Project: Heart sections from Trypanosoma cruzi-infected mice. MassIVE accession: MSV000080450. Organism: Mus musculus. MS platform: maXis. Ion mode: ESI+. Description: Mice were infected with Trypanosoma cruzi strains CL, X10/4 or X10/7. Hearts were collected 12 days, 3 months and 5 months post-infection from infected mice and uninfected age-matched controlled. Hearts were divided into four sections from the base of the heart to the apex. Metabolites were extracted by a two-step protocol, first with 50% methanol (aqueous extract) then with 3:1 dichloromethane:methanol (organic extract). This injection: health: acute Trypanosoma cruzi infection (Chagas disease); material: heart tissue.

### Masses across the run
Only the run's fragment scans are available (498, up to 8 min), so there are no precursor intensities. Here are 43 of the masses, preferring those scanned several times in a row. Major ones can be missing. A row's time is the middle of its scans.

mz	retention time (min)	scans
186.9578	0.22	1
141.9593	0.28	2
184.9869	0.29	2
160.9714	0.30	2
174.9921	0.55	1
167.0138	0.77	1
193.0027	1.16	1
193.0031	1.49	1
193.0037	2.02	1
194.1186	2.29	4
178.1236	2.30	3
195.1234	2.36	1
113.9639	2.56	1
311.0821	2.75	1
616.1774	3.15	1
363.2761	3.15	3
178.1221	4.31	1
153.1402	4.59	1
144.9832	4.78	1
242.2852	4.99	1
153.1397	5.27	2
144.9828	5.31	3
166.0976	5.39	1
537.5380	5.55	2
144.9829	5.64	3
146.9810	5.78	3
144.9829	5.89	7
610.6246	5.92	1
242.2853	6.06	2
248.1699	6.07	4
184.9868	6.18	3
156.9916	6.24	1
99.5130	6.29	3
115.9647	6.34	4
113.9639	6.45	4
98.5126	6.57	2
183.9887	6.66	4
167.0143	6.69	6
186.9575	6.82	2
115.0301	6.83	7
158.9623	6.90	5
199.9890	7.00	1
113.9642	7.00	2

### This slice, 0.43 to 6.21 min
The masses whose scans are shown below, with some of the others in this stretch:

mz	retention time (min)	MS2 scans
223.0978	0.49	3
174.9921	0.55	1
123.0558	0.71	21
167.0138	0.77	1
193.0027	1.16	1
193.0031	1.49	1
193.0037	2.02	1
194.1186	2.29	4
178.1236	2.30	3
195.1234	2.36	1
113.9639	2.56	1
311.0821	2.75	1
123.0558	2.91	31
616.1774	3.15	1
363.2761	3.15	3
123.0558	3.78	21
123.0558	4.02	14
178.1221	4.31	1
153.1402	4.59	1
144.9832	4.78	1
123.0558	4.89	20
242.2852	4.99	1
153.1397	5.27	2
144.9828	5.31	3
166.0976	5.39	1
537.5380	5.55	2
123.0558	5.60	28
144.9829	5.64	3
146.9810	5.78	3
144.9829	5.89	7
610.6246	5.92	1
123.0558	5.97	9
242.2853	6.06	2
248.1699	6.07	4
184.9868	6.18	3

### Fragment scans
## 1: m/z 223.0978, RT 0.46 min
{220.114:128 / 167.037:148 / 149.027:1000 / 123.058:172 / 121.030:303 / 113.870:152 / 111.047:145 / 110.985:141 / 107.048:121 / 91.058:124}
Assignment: Likely formula C12H14O4 ([M+H]+, ion C12H15O4+). Some main peaks are unassigned, so the spectrum may be mixed.

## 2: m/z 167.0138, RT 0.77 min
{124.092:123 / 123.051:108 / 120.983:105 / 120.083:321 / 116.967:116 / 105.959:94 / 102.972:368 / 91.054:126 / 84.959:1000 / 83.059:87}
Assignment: Likely calcium adduct ion: CaC5H7N2O2+. Estimated probability 0.86.

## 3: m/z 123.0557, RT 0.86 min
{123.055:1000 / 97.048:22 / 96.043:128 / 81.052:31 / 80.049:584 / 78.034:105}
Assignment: [M+H]+ of C6H6N2O: Nicotinamide, NC(=O)c1cccnc1. Estimated probability 0.91. Class: Pyridines and derivatives.
Peak assignments: m/z 78.034 C5H4N+ | m/z 80.049 C5H6N+ | m/z 96.043 C5H6NO+ | m/z 123.055 C6H7N2O+ (precursor)
Candidates for C6H6N2O [M+H]+, with the chance of each: 91% Nicotinamide, NC(=O)c1cccnc1 | 9% not listed

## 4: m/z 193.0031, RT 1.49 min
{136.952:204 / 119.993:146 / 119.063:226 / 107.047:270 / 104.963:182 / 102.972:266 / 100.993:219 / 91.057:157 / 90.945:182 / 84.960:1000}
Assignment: No formula scored well. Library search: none.

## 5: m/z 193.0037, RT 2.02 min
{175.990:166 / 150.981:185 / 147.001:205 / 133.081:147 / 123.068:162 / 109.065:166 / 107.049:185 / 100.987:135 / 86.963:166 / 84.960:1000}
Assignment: No formula scored well. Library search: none.

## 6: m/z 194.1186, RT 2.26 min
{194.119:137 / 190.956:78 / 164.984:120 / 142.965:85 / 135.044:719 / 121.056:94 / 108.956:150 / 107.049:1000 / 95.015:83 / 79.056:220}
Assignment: The ion is C11H16NO2+. Estimated probability 0.98.
Peak assignments: m/z 107.049 C7H7O+ | m/z 135.044 C8H7O2+ | m/z 194.119 C11H16NO2+ (precursor)

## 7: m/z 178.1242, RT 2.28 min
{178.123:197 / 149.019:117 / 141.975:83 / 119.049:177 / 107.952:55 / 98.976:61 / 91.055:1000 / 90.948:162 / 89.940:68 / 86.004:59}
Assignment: The ion is C11H16NO+. This scan alone may not settle the call. Estimated probability 0.96.
Peak assignments: m/z 91.055 C7H7+ | m/z 119.049 C8H7O+ | m/z 178.123 C11H16NO+ (precursor)
Candidates for C11H16NO [M]+, with the chance of each: 34% (2-formylphenyl)methyl-trimethylazanium, C[N+](C)(C)Cc1ccccc1C=O | 22% (4-formylphenyl)methyl-trimethylazanium, C[N+](C)(C)Cc1ccc(C=O)cc1 | 5% trimethyl-(2-oxo-1-phenylethyl)azanium, C[N+](C)(C)C(C=O)c1ccccc1 | 4% trimethyl(phenacyl)azanium, C[N+](C)(C)CC(=O)c1ccccc1 | 35% not listed

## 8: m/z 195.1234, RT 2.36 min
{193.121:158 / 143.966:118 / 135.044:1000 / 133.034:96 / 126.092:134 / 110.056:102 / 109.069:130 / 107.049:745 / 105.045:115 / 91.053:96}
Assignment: Formula candidates: C9H15N4O+, score 0.10. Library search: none.

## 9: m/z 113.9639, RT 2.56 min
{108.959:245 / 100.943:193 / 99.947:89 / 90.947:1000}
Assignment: Likely iron adduct ion: FeC2H4NO+. Estimated probability 0.96.

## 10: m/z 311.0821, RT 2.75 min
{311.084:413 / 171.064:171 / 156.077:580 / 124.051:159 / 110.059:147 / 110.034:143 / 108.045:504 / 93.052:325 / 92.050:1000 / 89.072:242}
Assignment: Tentative: Sulfadimethoxine (C12H14N4O4S, [M+H]+), COc1cc(NS(=O)(=O)c2ccc(N)cc2)nc(OC)n1, or a close isomer.
Peak assignments: m/z 89.072 C3H9N2O+ | m/z 92.050 C6H6N+ | m/z 108.045 C6H6NO+ | m/z 110.034 C4H4N3O+ | m/z 124.051 C5H6N3O+ | m/z 156.077 C6H10N3O2+ | m/z 311.084 C12H15N4O4S+ (precursor)

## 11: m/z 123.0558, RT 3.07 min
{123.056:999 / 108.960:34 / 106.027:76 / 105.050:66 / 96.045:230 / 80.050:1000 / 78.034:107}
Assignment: Likely Nicotinamide, NC(=O)c1cccnc1 (C6H6N2O, [M+H]+). Estimated probability 0.88.
Peak assignments: m/z 78.034 C5H4N+ | m/z 80.050 C5H6N+ | m/z 96.045 C5H6NO+ | m/z 123.056 C6H7N2O+ (precursor)
Candidates for C6H6N2O [M+H]+, with the chance of each: 88% Nicotinamide, NC(=O)c1cccnc1 | 12% not listed

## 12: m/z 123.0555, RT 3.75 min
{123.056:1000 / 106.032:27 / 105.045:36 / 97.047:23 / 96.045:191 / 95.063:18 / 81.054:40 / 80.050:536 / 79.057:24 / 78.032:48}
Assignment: Likely Nicotinamide, NC(=O)c1cccnc1 (C6H6N2O, [M+H]+). Estimated probability 0.90. Class: Pyridines and derivatives.
Peak assignments: m/z 78.032 C5H4N+ | m/z 80.050 C5H6N+ | m/z 96.045 C5H6NO+ | m/z 105.045 C6H5N2+ | m/z 123.056 C6H7N2O+ (precursor)
Candidates for C6H6N2O [M+H]+, with the chance of each: 90% Nicotinamide, NC(=O)c1cccnc1 | 10% not listed

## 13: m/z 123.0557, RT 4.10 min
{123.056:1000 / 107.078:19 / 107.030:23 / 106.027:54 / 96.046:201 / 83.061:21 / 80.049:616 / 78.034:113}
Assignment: Likely Nicotinamide, NC(=O)c1cccnc1 (C6H6N2O, [M+H]+). Estimated probability 0.90. Class: Pyridines and derivatives.
Peak assignments: m/z 78.034 C5H4N+ | m/z 80.049 C5H6N+ | m/z 96.046 C5H6NO+ | m/z 106.027 C6H4NO+ | m/z 123.056 C6H7N2O+ (precursor)
Candidates for C6H6N2O [M+H]+, with the chance of each: 90% Nicotinamide, NC(=O)c1cccnc1 | 10% not listed

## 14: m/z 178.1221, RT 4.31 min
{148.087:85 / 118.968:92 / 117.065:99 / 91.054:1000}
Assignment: The ion is C11H16NO+. Estimated probability 0.94. Class: Benzene and substituted derivatives.
Peak assignments: m/z 91.054 C7H7+

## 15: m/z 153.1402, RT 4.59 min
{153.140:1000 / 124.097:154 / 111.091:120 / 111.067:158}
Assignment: The ion is C9H17N2+. This scan alone may not settle the call.

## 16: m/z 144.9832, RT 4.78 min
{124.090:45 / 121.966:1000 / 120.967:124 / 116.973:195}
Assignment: Best ion formula, uncertain: C5H2N2NaS+. Some main peaks are unassigned, so the spectrum may be mixed.

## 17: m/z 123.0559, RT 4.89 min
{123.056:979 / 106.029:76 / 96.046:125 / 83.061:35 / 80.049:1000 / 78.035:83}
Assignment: Likely Nicotinamide, NC(=O)c1cccnc1 (C6H6N2O, [M+H]+). Estimated probability 0.89.
Peak assignments: m/z 78.035 C5H4N+ | m/z 80.049 C5H6N+ | m/z 106.029 C6H4NO+ | m/z 123.056 C6H7N2O+ (precursor)
Candidates for C6H6N2O [M+H]+, with the chance of each: 89% Nicotinamide, NC(=O)c1cccnc1 | 11% not listed

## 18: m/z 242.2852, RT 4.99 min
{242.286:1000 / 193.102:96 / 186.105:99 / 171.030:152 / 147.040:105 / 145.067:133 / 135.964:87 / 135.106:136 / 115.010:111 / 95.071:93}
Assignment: Best ion formula, uncertain: C16H36N+. This scan alone may not settle the call.

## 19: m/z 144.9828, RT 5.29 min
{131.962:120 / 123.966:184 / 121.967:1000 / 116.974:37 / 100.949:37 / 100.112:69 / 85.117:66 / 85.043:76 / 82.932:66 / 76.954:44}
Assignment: Best ion formula, uncertain: C5H2N2NaS+. Some main peaks are unassigned, so the spectrum may be mixed.

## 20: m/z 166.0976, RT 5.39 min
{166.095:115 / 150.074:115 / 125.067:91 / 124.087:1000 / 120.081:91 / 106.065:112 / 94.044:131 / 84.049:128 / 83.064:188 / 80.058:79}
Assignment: Likely formula C8H11N3O ([M+H]+, ion C8H12N3O+). Estimated probability 0.79.
Peak assignments: m/z 106.065 C7H8N+ | m/z 124.087 C6H10N3+
Candidates for C8H11N3O [M+H]+, with the chance of each: 7% CC(=O)Nc1ccc(C)c(N)n1 (in silico) | 5% CC(=O)Nc1nc(N)ccc1C (in silico) | 3% CC(=O)Nc1cc(C)cc(N)n1 (in silico) | 85% not listed

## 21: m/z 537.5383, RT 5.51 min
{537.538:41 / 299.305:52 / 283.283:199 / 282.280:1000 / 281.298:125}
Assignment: [M+H]+ of C34H68N2O2; a weak lead is N-[2-(hexadecanoylamino)ethyl]hexadecanamide, CCCCCCCCCCCCCCCC(=O)NCCNC(=O)CCCCCCCCCCCCCCC or something close to it. Estimated probability 0.67. Class: Fatty Acyls.
Peak assignments: m/z 281.298 C18H37N2+ | m/z 282.280 C18H36NO+ | m/z 299.305 C18H39N2O+ | m/z 537.538 C34H69N2O2+ (precursor)

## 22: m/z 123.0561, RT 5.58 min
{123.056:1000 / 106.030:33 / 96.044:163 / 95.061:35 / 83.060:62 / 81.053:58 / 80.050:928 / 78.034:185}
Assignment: Likely Nicotinamide, NC(=O)c1cccnc1 (C6H6N2O, [M+H]+). Estimated probability 0.90. Class: Pyridines and derivatives.
Peak assignments: m/z 78.034 C5H4N+ | m/z 80.050 C5H6N+ | m/z 96.044 C5H6NO+ | m/z 123.056 C6H7N2O+ (precursor)
Candidates for C6H6N2O [M+H]+, with the chance of each: 90% Nicotinamide, NC(=O)c1cccnc1 | 10% not listed

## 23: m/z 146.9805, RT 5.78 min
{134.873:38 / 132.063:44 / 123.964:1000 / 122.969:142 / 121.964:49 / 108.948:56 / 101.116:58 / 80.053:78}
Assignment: Likely inorganic or metal-containing ion. Estimated probability 0.80.

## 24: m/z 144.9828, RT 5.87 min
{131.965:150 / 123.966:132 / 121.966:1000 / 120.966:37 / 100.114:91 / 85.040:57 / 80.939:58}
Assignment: Likely inorganic or metal-containing ion. Estimated probability 0.80.

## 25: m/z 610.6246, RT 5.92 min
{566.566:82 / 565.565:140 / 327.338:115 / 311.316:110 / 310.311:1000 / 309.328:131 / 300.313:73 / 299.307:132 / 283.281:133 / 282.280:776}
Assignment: Losses from the precursor: C2H7N to 565.565. Formula candidates: C38H80N3O2+, score 0.30. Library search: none.

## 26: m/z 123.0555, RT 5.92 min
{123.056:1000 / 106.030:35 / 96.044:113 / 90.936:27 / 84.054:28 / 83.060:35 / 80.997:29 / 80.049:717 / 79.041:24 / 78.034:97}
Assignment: Likely Nicotinamide, NC(=O)c1cccnc1 (C6H6N2O, [M+H]+). Estimated probability 0.88. Class: Pyridines and derivatives.
Peak assignments: m/z 78.034 C5H4N+ | m/z 80.049 C5H6N+ | m/z 96.044 C5H6NO+ | m/z 106.030 C6H4NO+ | m/z 123.056 C6H7N2O+ (precursor)
Candidates for C6H6N2O [M+H]+, with the chance of each: 88% Nicotinamide, NC(=O)c1cccnc1 | 12% not listed

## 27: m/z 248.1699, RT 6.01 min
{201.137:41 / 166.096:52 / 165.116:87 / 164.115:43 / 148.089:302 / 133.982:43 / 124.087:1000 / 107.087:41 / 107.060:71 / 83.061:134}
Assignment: The ion is C12H19N6+. The selected precursor is its M+1 isotope peak. Estimated probability 0.90.

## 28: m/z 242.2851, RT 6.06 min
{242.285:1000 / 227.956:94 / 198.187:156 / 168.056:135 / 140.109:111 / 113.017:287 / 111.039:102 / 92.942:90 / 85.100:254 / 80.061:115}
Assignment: Best ion formula, uncertain: C16H36N+.

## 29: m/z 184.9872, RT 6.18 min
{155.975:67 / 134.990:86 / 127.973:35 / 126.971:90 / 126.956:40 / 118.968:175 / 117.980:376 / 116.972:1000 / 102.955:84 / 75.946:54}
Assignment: Likely inorganic or metal-containing ion. Estimated probability 0.80.

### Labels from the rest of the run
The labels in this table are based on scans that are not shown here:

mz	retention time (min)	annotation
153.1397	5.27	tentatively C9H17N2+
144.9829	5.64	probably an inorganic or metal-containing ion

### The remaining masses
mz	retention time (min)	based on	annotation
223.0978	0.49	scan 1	probably C12H14O4 [M+H]+ (the spectrum may be mixed)
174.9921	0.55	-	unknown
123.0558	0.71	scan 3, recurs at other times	Nicotinamide, C6H6N2O [M+H]+ (perhaps background, or a peak's tail)
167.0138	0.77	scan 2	probably a calcium adduct ion
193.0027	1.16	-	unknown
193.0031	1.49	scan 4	unknown
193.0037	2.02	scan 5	unknown
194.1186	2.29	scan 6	C11H16NO2+
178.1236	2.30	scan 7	probably C11H16NO+
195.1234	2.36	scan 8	unknown
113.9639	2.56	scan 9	probably an iron adduct ion
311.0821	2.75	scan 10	tentatively Sulfadimethoxine or an isomer, C12H14N4O4S [M+H]+, often an added standard
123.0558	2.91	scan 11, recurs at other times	likely Nicotinamide, C6H6N2O [M+H]+ (perhaps background, or a peak's tail)
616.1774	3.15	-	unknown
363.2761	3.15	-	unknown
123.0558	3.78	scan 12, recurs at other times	likely Nicotinamide, C6H6N2O [M+H]+ (perhaps background, or a peak's tail)
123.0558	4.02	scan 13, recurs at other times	likely Nicotinamide, C6H6N2O [M+H]+ (perhaps background, or a peak's tail)
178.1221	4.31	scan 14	C11H16NO+
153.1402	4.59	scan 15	probably C9H17N2+
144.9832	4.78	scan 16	tentatively C5H2N2NaS+ (the spectrum may be mixed)
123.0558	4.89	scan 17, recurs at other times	likely Nicotinamide, C6H6N2O [M+H]+ (perhaps background, or a peak's tail)
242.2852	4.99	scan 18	tentatively C16H36N+
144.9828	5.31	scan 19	tentatively C5H2N2NaS+ (the spectrum may be mixed)
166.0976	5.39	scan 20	probably C8H11N3O [M+H]+
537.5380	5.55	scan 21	tentatively N-[2-(hexadecanoylamino)ethyl]hexadecanamide or an isomer, C34H68N2O2 [M+H]+, usually a lab contaminant
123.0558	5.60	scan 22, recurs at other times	likely Nicotinamide, C6H6N2O [M+H]+ (perhaps background, or a peak's tail)
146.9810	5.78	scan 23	probably an inorganic or metal-containing ion
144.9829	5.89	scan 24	probably an inorganic or metal-containing ion
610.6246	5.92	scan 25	unknown
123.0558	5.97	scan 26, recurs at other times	likely Nicotinamide, C6H6N2O [M+H]+ (perhaps background, or a peak's tail)
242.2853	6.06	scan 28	tentatively C16H36N+
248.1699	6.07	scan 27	perhaps an isotope peak of C12H19N6+
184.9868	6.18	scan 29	probably an inorganic or metal-containing ion